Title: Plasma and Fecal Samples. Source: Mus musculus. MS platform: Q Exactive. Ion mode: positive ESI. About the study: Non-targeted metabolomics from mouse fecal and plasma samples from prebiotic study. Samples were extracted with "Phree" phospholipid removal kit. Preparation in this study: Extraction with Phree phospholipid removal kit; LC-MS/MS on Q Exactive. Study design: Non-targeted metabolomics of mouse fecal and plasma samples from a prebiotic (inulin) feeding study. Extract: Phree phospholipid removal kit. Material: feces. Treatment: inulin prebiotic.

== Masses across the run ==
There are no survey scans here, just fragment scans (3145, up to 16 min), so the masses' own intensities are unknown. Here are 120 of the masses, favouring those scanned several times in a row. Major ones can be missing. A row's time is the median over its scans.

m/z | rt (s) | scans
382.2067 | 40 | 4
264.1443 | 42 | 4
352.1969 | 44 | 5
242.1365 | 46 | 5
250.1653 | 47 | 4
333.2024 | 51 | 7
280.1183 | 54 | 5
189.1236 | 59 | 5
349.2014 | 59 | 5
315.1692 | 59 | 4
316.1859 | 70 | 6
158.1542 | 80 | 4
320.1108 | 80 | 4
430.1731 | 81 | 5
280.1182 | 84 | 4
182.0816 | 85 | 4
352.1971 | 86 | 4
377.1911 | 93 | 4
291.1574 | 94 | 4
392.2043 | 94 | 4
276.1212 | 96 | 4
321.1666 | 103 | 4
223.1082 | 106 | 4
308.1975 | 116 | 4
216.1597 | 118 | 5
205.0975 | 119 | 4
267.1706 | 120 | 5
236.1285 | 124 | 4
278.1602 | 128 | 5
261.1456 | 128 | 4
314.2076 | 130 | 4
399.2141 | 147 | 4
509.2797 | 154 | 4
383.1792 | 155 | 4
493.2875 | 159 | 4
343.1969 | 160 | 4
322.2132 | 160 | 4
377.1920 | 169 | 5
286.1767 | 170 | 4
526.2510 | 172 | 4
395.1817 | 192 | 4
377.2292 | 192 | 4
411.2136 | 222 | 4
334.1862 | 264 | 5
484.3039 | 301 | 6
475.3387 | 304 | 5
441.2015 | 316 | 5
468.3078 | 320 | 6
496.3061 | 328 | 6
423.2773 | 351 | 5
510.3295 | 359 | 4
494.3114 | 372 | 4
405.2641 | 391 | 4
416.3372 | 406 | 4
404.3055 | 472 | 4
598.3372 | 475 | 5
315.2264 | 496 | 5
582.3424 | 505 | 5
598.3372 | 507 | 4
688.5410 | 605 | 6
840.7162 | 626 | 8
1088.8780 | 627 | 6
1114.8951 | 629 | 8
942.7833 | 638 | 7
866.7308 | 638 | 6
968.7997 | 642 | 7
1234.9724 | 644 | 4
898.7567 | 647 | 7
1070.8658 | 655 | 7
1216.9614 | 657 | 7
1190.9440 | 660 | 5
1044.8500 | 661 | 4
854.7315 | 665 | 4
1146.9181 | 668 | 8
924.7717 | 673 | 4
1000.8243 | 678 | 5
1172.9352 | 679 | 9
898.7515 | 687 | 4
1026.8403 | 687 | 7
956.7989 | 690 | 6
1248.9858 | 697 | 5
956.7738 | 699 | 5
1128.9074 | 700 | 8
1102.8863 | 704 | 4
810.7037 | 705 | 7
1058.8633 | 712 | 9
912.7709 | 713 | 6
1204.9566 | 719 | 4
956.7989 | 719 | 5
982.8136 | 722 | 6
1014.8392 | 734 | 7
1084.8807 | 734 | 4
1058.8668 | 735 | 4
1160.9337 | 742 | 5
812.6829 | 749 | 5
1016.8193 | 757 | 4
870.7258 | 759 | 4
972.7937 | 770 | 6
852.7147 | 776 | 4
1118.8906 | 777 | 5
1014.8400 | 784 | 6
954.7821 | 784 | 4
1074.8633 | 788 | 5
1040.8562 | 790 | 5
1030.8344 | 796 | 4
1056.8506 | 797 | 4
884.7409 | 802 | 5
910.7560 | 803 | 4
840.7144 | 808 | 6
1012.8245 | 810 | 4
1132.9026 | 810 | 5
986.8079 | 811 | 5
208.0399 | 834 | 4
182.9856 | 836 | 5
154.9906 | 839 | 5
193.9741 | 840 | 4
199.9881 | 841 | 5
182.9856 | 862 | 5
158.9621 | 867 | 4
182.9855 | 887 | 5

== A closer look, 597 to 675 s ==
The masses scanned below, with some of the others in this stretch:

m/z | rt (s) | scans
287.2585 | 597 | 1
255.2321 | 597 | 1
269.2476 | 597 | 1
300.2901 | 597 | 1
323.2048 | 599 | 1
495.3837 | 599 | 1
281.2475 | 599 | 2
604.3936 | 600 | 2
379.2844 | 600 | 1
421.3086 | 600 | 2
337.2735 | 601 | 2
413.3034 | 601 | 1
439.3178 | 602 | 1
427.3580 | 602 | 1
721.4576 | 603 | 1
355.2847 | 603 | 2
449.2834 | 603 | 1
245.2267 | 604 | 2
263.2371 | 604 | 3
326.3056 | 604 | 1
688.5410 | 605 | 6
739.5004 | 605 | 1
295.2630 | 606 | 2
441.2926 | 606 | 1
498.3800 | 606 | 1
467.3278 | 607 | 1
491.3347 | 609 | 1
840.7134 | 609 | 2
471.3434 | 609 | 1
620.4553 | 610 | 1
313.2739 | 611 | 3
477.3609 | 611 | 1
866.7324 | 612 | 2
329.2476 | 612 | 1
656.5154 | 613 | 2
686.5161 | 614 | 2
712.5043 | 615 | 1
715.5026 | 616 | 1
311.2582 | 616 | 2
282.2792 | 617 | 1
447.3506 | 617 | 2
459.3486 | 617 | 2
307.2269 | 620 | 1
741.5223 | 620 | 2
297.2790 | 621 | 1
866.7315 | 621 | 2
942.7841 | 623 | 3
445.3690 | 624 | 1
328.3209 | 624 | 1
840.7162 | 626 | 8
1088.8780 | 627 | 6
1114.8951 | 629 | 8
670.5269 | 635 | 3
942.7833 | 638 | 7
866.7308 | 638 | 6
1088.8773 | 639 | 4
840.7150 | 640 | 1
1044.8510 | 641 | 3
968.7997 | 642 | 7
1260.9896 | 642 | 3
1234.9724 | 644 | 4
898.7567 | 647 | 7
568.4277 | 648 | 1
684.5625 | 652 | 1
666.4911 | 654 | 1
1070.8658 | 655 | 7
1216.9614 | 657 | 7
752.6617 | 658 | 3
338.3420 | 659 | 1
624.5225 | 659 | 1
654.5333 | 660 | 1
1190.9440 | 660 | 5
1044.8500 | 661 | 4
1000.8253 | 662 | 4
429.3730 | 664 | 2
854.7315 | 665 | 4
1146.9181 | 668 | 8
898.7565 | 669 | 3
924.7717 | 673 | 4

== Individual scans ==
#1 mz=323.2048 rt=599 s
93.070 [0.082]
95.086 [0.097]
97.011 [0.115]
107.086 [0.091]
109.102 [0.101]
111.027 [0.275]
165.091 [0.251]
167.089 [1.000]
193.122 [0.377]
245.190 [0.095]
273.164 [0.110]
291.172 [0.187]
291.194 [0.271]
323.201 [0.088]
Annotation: Low-mass fragments fit 109.102 C8H13+, 107.086 C8H11+, 95.086 C7H11+, 93.070 C7H9+. Formula candidates: C19H31O2S+ 0.36. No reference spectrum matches.

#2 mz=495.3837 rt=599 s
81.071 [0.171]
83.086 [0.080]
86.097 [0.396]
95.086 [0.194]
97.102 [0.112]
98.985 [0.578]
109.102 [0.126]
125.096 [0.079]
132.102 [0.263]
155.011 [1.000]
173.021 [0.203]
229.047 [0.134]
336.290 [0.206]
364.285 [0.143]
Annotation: Low-mass fragments fit 132.102 C6H14NO2+, 125.096 C8H13O+, 109.102 C8H13+, 97.102 C7H13+, 95.086 C7H11+, 86.097 C5H12N+, 83.086 C6H11+, 81.071 C6H9+. Often a marker: 86.097 (leucine or isoleucine immonium); isomers are possible. No confident formula. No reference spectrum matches.

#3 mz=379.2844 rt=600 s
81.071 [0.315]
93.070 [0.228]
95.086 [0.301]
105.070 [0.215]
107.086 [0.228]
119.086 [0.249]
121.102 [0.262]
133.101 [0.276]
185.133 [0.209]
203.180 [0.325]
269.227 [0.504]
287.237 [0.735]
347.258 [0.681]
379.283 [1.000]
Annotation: Likely the lipid MG 20:4 (C23H38O4, [M+H]+). Confidence 0.81.
Peak formulas, by exact mass: m/z 81.071 C6H9+ | m/z 93.070 C7H9+ | m/z 95.086 C7H11+ | m/z 105.070 C8H9+ | m/z 107.086 C8H11+ | m/z 119.086 C9H11+ | m/z 121.102 C9H13+ | m/z 133.101 C10H13+ | m/z 185.133 C14H17+ | m/z 203.180 C15H23+ | m/z 269.227 C20H29+ | m/z 287.237 C20H31O+ (C3H8O3 lost) | m/z 347.258 C22H35O3+ (CH4O lost) | m/z 379.283 C23H39O4+ precursor

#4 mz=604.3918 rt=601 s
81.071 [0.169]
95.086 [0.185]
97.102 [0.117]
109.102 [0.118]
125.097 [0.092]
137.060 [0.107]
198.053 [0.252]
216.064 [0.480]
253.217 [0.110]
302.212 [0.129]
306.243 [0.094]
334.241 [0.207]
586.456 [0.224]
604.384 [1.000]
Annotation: Low-mass fragments fit 125.097 C8H13O+, 109.102 C8H13+, 97.102 C7H13+, 95.086 C7H11+, 81.071 C6H9+. No confident formula. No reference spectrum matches.

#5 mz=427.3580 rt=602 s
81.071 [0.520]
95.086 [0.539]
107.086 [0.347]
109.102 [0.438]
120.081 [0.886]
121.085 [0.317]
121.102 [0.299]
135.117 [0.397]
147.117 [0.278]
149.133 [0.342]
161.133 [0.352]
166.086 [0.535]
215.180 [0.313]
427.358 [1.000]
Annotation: Low-mass fragments fit 161.133 C12H17+, 149.133 C11H17+, 147.117 C11H15+, 135.117 C10H15+, 121.102 C9H13+, 120.081 C8H10N+, 109.102 C8H13+, 107.086 C8H11+, 95.086 C7H11+, 81.071 C6H9+. Often a marker: 120.081 (phenylalanine immonium); isomers are possible. No confident formula. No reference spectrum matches.

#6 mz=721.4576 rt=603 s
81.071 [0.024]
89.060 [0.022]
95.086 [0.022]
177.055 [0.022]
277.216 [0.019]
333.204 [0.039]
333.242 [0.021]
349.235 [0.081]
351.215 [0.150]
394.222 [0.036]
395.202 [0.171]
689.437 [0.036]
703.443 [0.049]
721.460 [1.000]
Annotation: Low-mass fragments fit 95.086 C7H11+, 89.060 C4H9O2+, 81.071 C6H9+. No confident formula. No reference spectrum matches.

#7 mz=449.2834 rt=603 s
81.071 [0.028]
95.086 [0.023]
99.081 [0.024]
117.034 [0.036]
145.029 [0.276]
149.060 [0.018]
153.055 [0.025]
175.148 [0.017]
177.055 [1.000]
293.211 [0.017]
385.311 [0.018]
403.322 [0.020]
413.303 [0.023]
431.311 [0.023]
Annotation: Formula candidates: C25H41N2O3S+ 0.33. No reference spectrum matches.

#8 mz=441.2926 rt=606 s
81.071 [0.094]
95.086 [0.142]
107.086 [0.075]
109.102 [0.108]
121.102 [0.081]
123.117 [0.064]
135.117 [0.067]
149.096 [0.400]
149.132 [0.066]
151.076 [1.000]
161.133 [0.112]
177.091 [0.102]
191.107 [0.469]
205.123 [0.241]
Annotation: Low-mass fragments fit 161.133 C12H17+, 149.132 C11H17+, 149.096 C10H13O+, 135.117 C10H15+, 123.117 C9H15+, 121.102 C9H13+, 109.102 C8H13+, 107.086 C8H11+, 95.086 C7H11+, 81.071 C6H9+. Formula candidates: C28H42O2P+ 0.13. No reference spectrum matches.

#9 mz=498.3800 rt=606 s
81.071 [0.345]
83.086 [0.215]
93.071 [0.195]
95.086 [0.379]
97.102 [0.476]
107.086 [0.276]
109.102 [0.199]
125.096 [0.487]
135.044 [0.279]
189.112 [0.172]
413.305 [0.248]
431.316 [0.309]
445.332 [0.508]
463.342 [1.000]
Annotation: Tentative composition C28H52NO6+. Confidence 0.80.
Peak formulas, by exact mass: m/z 81.071 C6H9+ | m/z 83.086 C6H11+ | m/z 93.071 C7H9+ | m/z 95.086 C7H11+ | m/z 97.102 C7H13+ | m/z 107.086 C8H11+ | m/z 109.102 C8H13+ | m/z 125.096 C8H13O+ | m/z 135.044 C8H7O2+ | m/z 189.112 C9H17O4+ | m/z 413.305 C27H41O3+ | m/z 431.316 C27H43O4+ | m/z 445.332 C28H45O4+ (2 H2O + NH3 lost) | m/z 463.342 C28H47O5+ (H2O + NH3 lost)

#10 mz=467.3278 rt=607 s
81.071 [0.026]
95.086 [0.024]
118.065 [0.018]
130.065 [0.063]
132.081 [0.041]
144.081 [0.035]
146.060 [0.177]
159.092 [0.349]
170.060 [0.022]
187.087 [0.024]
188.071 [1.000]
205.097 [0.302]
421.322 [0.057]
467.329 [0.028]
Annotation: A weak lead: FA 18:2 amide of tryptophan, C29H42N2O3, [M+H]+. Confidence 0.69.
Peak formulas, by exact mass: m/z 130.065 C9H8N+ | m/z 132.081 C9H10N+ | m/z 146.060 C9H8NO+ | m/z 159.092 C10H11N2+ | m/z 188.071 C11H10NO2+ | m/z 205.097 C11H13N2O2+ | m/z 421.322 C28H41N2O+ (CH2O2 lost) | m/z 467.329 C29H43N2O3+ precursor

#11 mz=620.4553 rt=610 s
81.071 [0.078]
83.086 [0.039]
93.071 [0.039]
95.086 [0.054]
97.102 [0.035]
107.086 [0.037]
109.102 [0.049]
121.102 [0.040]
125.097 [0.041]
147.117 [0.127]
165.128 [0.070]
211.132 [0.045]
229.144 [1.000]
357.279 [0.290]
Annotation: Low-mass fragments fit 147.117 C11H15+, 95.086 C7H11+, 81.071 C6H9+. Formula candidates: C36H62NO7+ 0.20. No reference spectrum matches.

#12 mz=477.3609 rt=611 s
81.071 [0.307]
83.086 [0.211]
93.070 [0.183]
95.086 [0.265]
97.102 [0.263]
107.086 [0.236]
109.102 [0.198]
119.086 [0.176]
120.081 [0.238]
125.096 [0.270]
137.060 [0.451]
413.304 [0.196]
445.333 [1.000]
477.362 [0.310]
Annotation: Low-mass fragments fit 125.096 C8H13O+, 120.081 C8H10N+, 119.086 C9H11+, 109.102 C8H13+, 107.086 C8H11+, 97.102 C7H13+, 95.086 C7H11+, 93.070 C7H9+, 83.086 C6H11+, 81.071 C6H9+. Often a marker: 120.081 (phenylalanine immonium); isomers are possible. No confident formula. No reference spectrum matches.

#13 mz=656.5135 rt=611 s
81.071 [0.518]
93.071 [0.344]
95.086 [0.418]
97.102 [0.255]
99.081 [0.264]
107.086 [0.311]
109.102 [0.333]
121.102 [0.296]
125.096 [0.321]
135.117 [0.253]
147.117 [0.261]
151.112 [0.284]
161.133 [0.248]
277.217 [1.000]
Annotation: Tentative composition C37H70NO8+. This scan alone may not settle the call. Confidence 0.61.
Peak formulas, by exact mass: m/z 81.071 C6H9+ | m/z 93.071 C7H9+ | m/z 95.086 C7H11+ | m/z 97.102 C7H13+ | m/z 99.081 C6H11O+ | m/z 107.086 C8H11+ | m/z 109.102 C8H13+ | m/z 121.102 C9H13+ | m/z 125.096 C8H13O+ | m/z 135.117 C10H15+ | m/z 147.117 C11H15+ | m/z 151.112 C10H15O+ | m/z 161.133 C12H17+ | m/z 277.217 C18H29O2+

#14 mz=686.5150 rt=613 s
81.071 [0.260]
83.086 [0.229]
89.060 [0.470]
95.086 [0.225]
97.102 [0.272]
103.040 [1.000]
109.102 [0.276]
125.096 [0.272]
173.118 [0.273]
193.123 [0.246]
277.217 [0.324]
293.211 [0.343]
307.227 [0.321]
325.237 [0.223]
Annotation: Low-mass fragments fit 173.118 C9H17O3+, 125.096 C8H13O+, 109.102 C8H13+, 103.040 C4H7O3+, 97.102 C7H13+, 95.086 C7H11+, 89.060 C4H9O2+, 83.086 C6H11+, 81.071 C6H9+. Often a marker: 89.060 (polyethylene glycol unit); isomers are possible. No confident formula. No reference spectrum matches.

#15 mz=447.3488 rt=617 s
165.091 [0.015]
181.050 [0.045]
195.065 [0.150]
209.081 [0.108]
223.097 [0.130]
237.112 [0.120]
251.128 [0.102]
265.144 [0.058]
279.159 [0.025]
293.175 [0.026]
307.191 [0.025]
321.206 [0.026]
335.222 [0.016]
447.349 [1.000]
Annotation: Tentative composition C28H47O4+. Confidence 0.75.
Peak formulas, by exact mass: m/z 165.091 C10H13O2+ | m/z 181.050 C9H9O4+ | m/z 195.065 C10H11O4+ | m/z 209.081 C11H13O4+ | m/z 223.097 C12H15O4+ | m/z 237.112 C13H17O4+ | m/z 251.128 C14H19O4+ | m/z 265.144 C15H21O4+ | m/z 279.159 C16H23O4+ | m/z 293.175 C17H25O4+ | m/z 307.191 C18H27O4+ | m/z 321.206 C19H29O4+ | m/z 335.222 C20H31O4+ | m/z 447.349 C28H47O4+ precursor

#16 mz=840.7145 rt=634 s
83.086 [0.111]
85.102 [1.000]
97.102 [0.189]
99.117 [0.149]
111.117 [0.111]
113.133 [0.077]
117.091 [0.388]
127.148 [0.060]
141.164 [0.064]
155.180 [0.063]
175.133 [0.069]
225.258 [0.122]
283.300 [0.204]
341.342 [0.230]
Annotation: Ion C46H98NO11+, likely [M+NH4]+ of C46H94O11; structure open. Confidence 0.89.
Peak formulas, by exact mass: m/z 83.086 C6H11+ | m/z 85.102 C6H13+ | m/z 97.102 C7H13+ | m/z 99.117 C7H15+ | m/z 111.117 C8H15+ | m/z 113.133 C8H17+ | m/z 117.091 C6H13O2+ | m/z 127.148 C9H19+ | m/z 141.164 C10H21+ | m/z 155.180 C11H23+ | m/z 175.133 C9H19O3+ | m/z 225.258 C16H33+ | m/z 283.300 C19H39O+ | m/z 341.342 C22H45O2+
Chance of each structure for C46H94O11 [M+NH4]+: 20% CCCCCCCCCCCCCCCCOCC(C)OCC(C)OCC(C)OCC(C)OCC(C)OCC(C)OCC(C)OCC(C)OCC(C)OCC(C)O (in silico) | 80% none of these

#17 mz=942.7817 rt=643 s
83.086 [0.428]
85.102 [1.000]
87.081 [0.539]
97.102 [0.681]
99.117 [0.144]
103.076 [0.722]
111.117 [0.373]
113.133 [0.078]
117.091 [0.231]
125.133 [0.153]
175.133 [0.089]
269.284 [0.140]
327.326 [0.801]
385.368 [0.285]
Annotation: Tentative composition C51H108NO13+. Confidence 0.62.
Peak formulas, by exact mass: m/z 83.086 C6H11+ | m/z 85.102 C6H13+ | m/z 87.081 C5H11O+ | m/z 97.102 C7H13+ | m/z 99.117 C7H15+ | m/z 103.076 C5H11O2+ | m/z 111.117 C8H15+ | m/z 113.133 C8H17+ | m/z 117.091 C6H13O2+ | m/z 125.133 C9H17+ | m/z 175.133 C9H19O3+ | m/z 269.284 C18H37O+ | m/z 327.326 C21H43O2+ | m/z 385.368 C24H49O3+

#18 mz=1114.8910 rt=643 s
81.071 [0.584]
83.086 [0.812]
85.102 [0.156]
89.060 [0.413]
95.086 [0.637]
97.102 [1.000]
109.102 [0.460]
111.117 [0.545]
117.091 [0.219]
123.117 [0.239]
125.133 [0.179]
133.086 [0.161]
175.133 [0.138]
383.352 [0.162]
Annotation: Low-mass fragments fit 133.086 C6H13O3+, 125.133 C9H17+, 123.117 C9H15+, 117.091 C6H13O2+, 111.117 C8H15+, 109.102 C8H13+, 97.102 C7H13+, 95.086 C7H11+, 89.060 C4H9O2+, 85.102 C6H13+, 83.086 C6H11+, 81.071 C6H9+. Often a marker: 133.086 (polyethylene glycol unit), 89.060 (polyethylene glycol unit); isomers are possible. No confident formula. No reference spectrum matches.

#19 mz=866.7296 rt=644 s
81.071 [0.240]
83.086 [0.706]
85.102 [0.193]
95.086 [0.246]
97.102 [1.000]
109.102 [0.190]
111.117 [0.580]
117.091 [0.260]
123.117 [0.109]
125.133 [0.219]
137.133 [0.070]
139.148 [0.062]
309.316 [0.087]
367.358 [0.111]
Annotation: Low-mass fragments fit 139.148 C10H19+, 137.133 C10H17+, 125.133 C9H17+, 123.117 C9H15+, 117.091 C6H13O2+, 111.117 C8H15+, 109.102 C8H13+, 97.102 C7H13+, 95.086 C7H11+, 85.102 C6H13+, 83.086 C6H11+, 81.071 C6H9+. No confident formula. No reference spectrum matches.

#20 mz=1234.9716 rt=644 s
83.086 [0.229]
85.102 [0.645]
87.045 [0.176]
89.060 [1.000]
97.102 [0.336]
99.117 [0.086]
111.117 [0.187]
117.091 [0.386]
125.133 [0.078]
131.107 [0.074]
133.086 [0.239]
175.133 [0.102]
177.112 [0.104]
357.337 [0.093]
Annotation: Low-mass fragments fit 133.086 C6H13O3+, 131.107 C7H15O2+, 125.133 C9H17+, 117.091 C6H13O2+, 111.117 C8H15+, 99.117 C7H15+, 97.102 C7H13+, 89.060 C4H9O2+, 87.045 C4H7O2+, 85.102 C6H13+, 83.086 C6H11+. Often a marker: 133.086 (polyethylene glycol unit), 89.060 (polyethylene glycol unit); isomers are possible. No confident formula. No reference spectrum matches.

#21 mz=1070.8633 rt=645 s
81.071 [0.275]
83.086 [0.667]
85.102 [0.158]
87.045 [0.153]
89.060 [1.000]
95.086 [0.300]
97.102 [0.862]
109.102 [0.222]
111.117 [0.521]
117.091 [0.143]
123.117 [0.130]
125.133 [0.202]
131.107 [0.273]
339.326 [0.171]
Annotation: Low-mass fragments fit 131.107 C7H15O2+, 125.133 C9H17+, 123.117 C9H15+, 117.091 C6H13O2+, 111.117 C8H15+, 109.102 C8H13+, 97.102 C7H13+, 95.086 C7H11+, 89.060 C4H9O2+, 87.045 C4H7O2+, 85.102 C6H13+, 83.086 C6H11+, 81.071 C6H9+. Often a marker: 89.060 (polyethylene glycol unit); isomers are possible. No confident formula. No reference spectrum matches.

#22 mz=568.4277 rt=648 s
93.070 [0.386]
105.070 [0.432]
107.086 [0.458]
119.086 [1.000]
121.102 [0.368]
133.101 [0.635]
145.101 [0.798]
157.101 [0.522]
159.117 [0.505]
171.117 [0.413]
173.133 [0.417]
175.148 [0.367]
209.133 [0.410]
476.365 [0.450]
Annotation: Low-mass fragments fit 173.133 C13H17+, 171.117 C13H15+, 159.117 C12H15+, 157.101 C12H13+, 145.101 C11H13+, 133.101 C10H13+, 121.102 C9H13+, 119.086 C9H11+, 107.086 C8H11+, 105.070 C8H9+, 93.070 C7H9+. Formula candidates: C36H59NO2P+ 0.15. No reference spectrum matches.

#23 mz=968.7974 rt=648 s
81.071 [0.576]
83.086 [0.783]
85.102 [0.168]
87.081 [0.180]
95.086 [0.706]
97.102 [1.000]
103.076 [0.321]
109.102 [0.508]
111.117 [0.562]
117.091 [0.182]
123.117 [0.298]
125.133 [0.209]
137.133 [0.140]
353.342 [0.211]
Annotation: Low-mass fragments fit 137.133 C10H17+, 125.133 C9H17+, 123.117 C9H15+, 117.091 C6H13O2+, 111.117 C8H15+, 109.102 C8H13+, 103.076 C5H11O2+, 97.102 C7H13+, 95.086 C7H11+, 87.081 C5H11O+, 85.102 C6H13+, 83.086 C6H11+, 81.071 C6H9+. No confident formula. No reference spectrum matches.

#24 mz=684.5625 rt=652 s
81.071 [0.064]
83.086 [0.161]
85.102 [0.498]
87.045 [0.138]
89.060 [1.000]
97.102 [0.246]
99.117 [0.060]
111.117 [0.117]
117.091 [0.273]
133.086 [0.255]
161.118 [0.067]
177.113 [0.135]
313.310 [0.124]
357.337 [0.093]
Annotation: [M+NH4]+ of C36H74O10; a weak lead is CCCCCCCCCCCCCCCCCCOCCOCCOCCOCCOCCOCCOCCOCCOCCO or something close to it. Confidence 0.52. Class: Organooxygen compounds.
Peak formulas, by exact mass: m/z 81.071 C6H9+ | m/z 83.086 C6H11+ | m/z 85.102 C6H13+ | m/z 87.045 C4H7O2+ | m/z 97.102 C7H13+ | m/z 99.117 C7H15+ | m/z 111.117 C8H15+ | m/z 117.091 C6H13O2+ | m/z 161.118 C8H17O3+ | m/z 313.310 C20H41O2+ | m/z 357.337 C22H45O3+

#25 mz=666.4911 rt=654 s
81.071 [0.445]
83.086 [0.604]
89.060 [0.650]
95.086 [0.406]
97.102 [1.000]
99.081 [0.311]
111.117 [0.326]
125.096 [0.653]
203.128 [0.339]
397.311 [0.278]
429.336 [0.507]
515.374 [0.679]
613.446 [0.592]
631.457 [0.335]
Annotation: Losses from the precursor: H2O + NH3 to 631.457. Low-mass fragments fit 125.096 C8H13O+, 111.117 C8H15+, 99.081 C6H11O+, 97.102 C7H13+, 95.086 C7H11+, 89.060 C4H9O2+, 83.086 C6H11+, 81.071 C6H9+. Often a marker: 89.060 (polyethylene glycol unit); isomers are possible. No confident formula. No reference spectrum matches.

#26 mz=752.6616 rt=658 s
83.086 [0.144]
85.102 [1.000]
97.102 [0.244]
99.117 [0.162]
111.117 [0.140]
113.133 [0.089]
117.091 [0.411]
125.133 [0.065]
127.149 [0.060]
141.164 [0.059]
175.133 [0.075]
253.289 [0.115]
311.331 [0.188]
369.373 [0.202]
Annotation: Ion C42H90NO9+, likely [M+NH4]+ of C42H86O9; structure open. Confidence 0.82.
Peak formulas, by exact mass: m/z 83.086 C6H11+ | m/z 85.102 C6H13+ | m/z 97.102 C7H13+ | m/z 99.117 C7H15+ | m/z 111.117 C8H15+ | m/z 113.133 C8H17+ | m/z 117.091 C6H13O2+ | m/z 125.133 C9H17+ | m/z 127.149 C9H19+ | m/z 141.164 C10H21+ | m/z 175.133 C9H19O3+ | m/z 253.289 C18H37+ | m/z 311.331 C21H43O+ | m/z 369.373 C24H49O2+
Chance of each structure for C42H86O9 [M+NH4]+: 20% CCCCCCCCCCCCCCCCCCOCC(C)OCC(C)OCC(C)OCC(C)OCC(C)OCC(C)OCC(C)OCC(C)O (in silico) | 80% none of these

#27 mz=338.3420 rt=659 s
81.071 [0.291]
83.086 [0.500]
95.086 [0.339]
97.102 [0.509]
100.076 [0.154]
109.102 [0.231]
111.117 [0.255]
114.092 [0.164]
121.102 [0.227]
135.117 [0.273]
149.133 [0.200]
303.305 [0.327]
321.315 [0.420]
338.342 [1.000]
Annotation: Ion C22H44NO+, likely [M+H]+ of C22H43NO; structure open. Confidence 0.98.
Peak formulas, by exact mass: m/z 81.071 C6H9+ | m/z 83.086 C6H11+ | m/z 95.086 C7H11+ | m/z 97.102 C7H13+ | m/z 100.076 C5H10NO+ | m/z 109.102 C8H13+ | m/z 111.117 C8H15+ | m/z 114.092 C6H12NO+ | m/z 121.102 C9H13+ | m/z 135.117 C10H15+ | m/z 149.133 C11H17+ | m/z 303.305 C22H39+ (H2O + NH3 lost) | m/z 321.315 C22H41O+ (NH3 lost) | m/z 338.342 C22H44NO+ precursor

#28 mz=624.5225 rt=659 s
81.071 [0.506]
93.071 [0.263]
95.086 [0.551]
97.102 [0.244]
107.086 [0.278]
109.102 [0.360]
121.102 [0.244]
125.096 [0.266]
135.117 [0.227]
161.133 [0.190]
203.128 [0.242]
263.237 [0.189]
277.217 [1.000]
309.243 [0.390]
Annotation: Ion C37H70NO6+, likely [M+NH4]+ of C37H66O6; structure open. Confidence 0.74.
Peak formulas, by exact mass: m/z 81.071 C6H9+ | m/z 93.071 C7H9+ | m/z 95.086 C7H11+ | m/z 97.102 C7H13+ | m/z 107.086 C8H11+ | m/z 109.102 C8H13+ | m/z 121.102 C9H13+ | m/z 125.096 C8H13O+ | m/z 135.117 C10H15+ | m/z 161.133 C12H17+ | m/z 203.128 C10H19O4+ | m/z 263.237 C18H31O+ | m/z 277.217 C18H29O2+ | m/z 309.243 C19H33O3+

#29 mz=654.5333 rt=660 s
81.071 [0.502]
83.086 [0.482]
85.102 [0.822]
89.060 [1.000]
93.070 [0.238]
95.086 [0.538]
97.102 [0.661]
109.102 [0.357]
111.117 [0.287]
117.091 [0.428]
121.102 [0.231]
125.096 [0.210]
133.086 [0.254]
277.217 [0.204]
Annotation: Tentative composition C38H72NO7+. This scan alone may not settle the call. Confidence 0.70.
Peak formulas, by exact mass: m/z 81.071 C6H9+ | m/z 83.086 C6H11+ | m/z 85.102 C6H13+ | m/z 93.070 C7H9+ | m/z 95.086 C7H11+ | m/z 97.102 C7H13+ | m/z 109.102 C8H13+ | m/z 111.117 C8H15+ | m/z 117.091 C6H13O2+ | m/z 121.102 C9H13+ | m/z 125.096 C8H13O+ | m/z 277.217 C18H29O2+

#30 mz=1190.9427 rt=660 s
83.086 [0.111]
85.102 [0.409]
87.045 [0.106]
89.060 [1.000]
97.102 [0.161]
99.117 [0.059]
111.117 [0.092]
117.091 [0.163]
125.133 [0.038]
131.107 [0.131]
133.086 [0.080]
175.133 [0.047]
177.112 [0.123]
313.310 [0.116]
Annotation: Low-mass fragments fit 133.086 C6H13O3+, 131.107 C7H15O2+, 117.091 C6H13O2+, 111.117 C8H15+, 99.117 C7H15+, 97.102 C7H13+, 89.060 C4H9O2+, 87.045 C4H7O2+, 85.102 C6H13+, 83.086 C6H11+. Often a marker: 89.060 (polyethylene glycol unit); isomers are possible. No confident formula. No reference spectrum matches.

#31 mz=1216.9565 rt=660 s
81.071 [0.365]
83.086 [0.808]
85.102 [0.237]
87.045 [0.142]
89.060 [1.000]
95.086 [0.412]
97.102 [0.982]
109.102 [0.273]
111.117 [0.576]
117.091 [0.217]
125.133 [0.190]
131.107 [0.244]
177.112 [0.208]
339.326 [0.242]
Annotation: Low-mass fragments fit 131.107 C7H15O2+, 125.133 C9H17+, 117.091 C6H13O2+, 111.117 C8H15+, 109.102 C8H13+, 97.102 C7H13+, 95.086 C7H11+, 89.060 C4H9O2+, 87.045 C4H7O2+, 85.102 C6H13+, 83.086 C6H11+, 81.071 C6H9+. Often a marker: 89.060 (polyethylene glycol unit); isomers are possible. No confident formula. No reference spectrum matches.

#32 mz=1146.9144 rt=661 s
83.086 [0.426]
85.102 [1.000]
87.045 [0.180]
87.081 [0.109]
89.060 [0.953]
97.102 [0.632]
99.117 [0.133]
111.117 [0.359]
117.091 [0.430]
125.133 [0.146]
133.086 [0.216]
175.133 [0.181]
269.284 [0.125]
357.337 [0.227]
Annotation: Low-mass fragments fit 133.086 C6H13O3+, 125.133 C9H17+, 117.091 C6H13O2+, 111.117 C8H15+, 99.117 C7H15+, 97.102 C7H13+, 89.060 C4H9O2+, 87.081 C5H11O+, 87.045 C4H7O2+, 85.102 C6H13+, 83.086 C6H11+. Often a marker: 133.086 (polyethylene glycol unit), 89.060 (polyethylene glycol unit); isomers are possible. No confident formula. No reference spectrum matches.

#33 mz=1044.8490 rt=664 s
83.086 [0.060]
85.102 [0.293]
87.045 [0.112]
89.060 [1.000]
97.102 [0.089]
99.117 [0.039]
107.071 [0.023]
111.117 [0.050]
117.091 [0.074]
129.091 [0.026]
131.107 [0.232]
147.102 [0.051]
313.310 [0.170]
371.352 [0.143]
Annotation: Tentative composition C56H118NO15+. Confidence 0.59.
Peak formulas, by exact mass: m/z 83.086 C6H11+ | m/z 85.102 C6H13+ | m/z 87.045 C4H7O2+ | m/z 97.102 C7H13+ | m/z 111.117 C8H15+ | m/z 117.091 C6H13O2+ | m/z 131.107 C7H15O2+ | m/z 147.102 C7H15O3+ | m/z 313.310 C20H41O2+ | m/z 371.352 C23H47O3+

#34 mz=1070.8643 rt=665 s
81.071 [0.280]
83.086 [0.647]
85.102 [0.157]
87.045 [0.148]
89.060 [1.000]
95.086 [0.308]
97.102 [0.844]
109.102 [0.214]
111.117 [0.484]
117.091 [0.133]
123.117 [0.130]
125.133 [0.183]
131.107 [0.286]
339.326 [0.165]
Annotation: Low-mass fragments fit 131.107 C7H15O2+, 125.133 C9H17+, 123.117 C9H15+, 117.091 C6H13O2+, 111.117 C8H15+, 109.102 C8H13+, 97.102 C7H13+, 95.086 C7H11+, 89.060 C4H9O2+, 87.045 C4H7O2+, 85.102 C6H13+, 83.086 C6H11+, 81.071 C6H9+. Often a marker: 89.060 (polyethylene glycol unit); isomers are possible. No confident formula. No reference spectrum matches.

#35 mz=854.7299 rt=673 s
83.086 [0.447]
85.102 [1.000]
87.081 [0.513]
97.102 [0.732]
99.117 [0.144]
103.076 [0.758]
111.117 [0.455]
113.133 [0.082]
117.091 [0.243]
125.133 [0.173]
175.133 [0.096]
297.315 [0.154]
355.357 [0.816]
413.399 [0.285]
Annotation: Tentative composition C47H100NO11+. Confidence 0.53.
Peak formulas, by exact mass: m/z 83.086 C6H11+ | m/z 85.102 C6H13+ | m/z 87.081 C5H11O+ | m/z 97.102 C7H13+ | m/z 99.117 C7H15+ | m/z 103.076 C5H11O2+ | m/z 111.117 C8H15+ | m/z 113.133 C8H17+ | m/z 117.091 C6H13O2+ | m/z 125.133 C9H17+ | m/z 175.133 C9H19O3+ | m/z 297.315 C20H41O+ | m/z 355.357 C23H47O2+ | m/z 413.399 C26H53O3+

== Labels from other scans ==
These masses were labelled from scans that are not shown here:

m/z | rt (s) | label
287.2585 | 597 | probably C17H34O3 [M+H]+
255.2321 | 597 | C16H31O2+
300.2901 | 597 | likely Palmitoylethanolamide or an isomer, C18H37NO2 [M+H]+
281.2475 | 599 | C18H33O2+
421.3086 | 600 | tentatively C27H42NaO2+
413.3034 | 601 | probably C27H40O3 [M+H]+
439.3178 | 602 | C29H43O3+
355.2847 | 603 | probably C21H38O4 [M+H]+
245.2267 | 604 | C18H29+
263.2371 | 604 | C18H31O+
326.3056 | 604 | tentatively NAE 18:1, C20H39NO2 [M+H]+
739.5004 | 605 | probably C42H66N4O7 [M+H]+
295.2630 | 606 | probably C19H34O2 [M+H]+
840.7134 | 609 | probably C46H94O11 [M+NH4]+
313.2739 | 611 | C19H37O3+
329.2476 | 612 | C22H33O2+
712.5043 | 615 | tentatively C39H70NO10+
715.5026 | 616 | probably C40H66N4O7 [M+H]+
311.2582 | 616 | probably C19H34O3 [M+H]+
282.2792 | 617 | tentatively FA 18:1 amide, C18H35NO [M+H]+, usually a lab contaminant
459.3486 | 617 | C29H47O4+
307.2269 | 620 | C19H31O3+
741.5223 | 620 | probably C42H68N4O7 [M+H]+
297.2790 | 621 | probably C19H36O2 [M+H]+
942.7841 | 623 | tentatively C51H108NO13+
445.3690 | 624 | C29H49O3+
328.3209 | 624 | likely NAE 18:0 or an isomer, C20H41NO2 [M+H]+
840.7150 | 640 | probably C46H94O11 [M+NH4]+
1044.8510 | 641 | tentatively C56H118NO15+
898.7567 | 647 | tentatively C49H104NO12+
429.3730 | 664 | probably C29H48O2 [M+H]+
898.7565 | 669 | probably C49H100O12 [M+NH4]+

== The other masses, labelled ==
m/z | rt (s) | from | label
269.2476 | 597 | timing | probably [M+H-H2O]+ of the molecule that gives 287.2585 (C17H34O3)
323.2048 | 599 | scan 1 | not assigned
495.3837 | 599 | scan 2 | not assigned
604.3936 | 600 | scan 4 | not assigned
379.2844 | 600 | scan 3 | likely MG 20:4, C23H38O4 [M+H]+
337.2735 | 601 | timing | probably [M+H-H2O]+ of the molecule that gives 355.2847 (C21H38O4)
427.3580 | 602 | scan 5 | not assigned
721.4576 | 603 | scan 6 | not assigned
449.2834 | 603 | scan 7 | not assigned
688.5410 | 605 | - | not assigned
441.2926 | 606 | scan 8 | not assigned
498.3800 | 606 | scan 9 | tentatively C28H52NO6+
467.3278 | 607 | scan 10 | tentatively FA 18:2 amide of tryptophan, C29H42N2O3 [M+H]+
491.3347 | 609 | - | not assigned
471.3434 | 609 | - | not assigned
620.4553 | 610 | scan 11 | not assigned
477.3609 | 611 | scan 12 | not assigned
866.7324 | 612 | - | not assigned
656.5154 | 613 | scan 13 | tentatively C37H70NO8+
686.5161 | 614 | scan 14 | not assigned
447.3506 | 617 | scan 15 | tentatively C28H47O4+
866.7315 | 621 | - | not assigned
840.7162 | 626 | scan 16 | probably C46H94O11 [M+NH4]+
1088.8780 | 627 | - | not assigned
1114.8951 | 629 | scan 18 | not assigned
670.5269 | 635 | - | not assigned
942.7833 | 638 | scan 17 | tentatively C51H108NO13+
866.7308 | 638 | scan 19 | not assigned
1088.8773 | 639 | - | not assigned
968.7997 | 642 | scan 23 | not assigned
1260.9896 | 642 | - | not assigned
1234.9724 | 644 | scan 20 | not assigned
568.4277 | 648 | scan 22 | not assigned
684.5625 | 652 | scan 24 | tentatively CCCCCCCCCCCCCCCCCCOCCOCCOCCOCCOCCOCCOCCOCCOCCO or an isomer, C36H74O10 [M+NH4]+, usually a lab contaminant
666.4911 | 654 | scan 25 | not assigned
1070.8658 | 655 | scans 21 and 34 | not assigned
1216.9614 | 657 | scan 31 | not assigned
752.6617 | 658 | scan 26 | probably C42H86O9 [M+NH4]+
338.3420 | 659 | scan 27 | probably C22H43NO [M+H]+
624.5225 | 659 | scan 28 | probably C37H66O6 [M+NH4]+
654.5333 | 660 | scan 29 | tentatively C38H72NO7+
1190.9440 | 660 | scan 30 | not assigned
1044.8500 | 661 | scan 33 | tentatively C56H118NO15+
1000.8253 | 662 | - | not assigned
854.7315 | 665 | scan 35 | tentatively C47H100NO11+
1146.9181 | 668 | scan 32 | not assigned
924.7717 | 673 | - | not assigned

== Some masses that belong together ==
- At 597 s, 2 masses probably come from one molecule, C17H34O3: 287.2585 [M+H]+ and 269.2476 [M+H-H2O]+.
- At 603 s, 2 masses probably come from one molecule, C21H38O4: 355.2847 [M+H]+ and 337.2735 [M+H-H2O]+.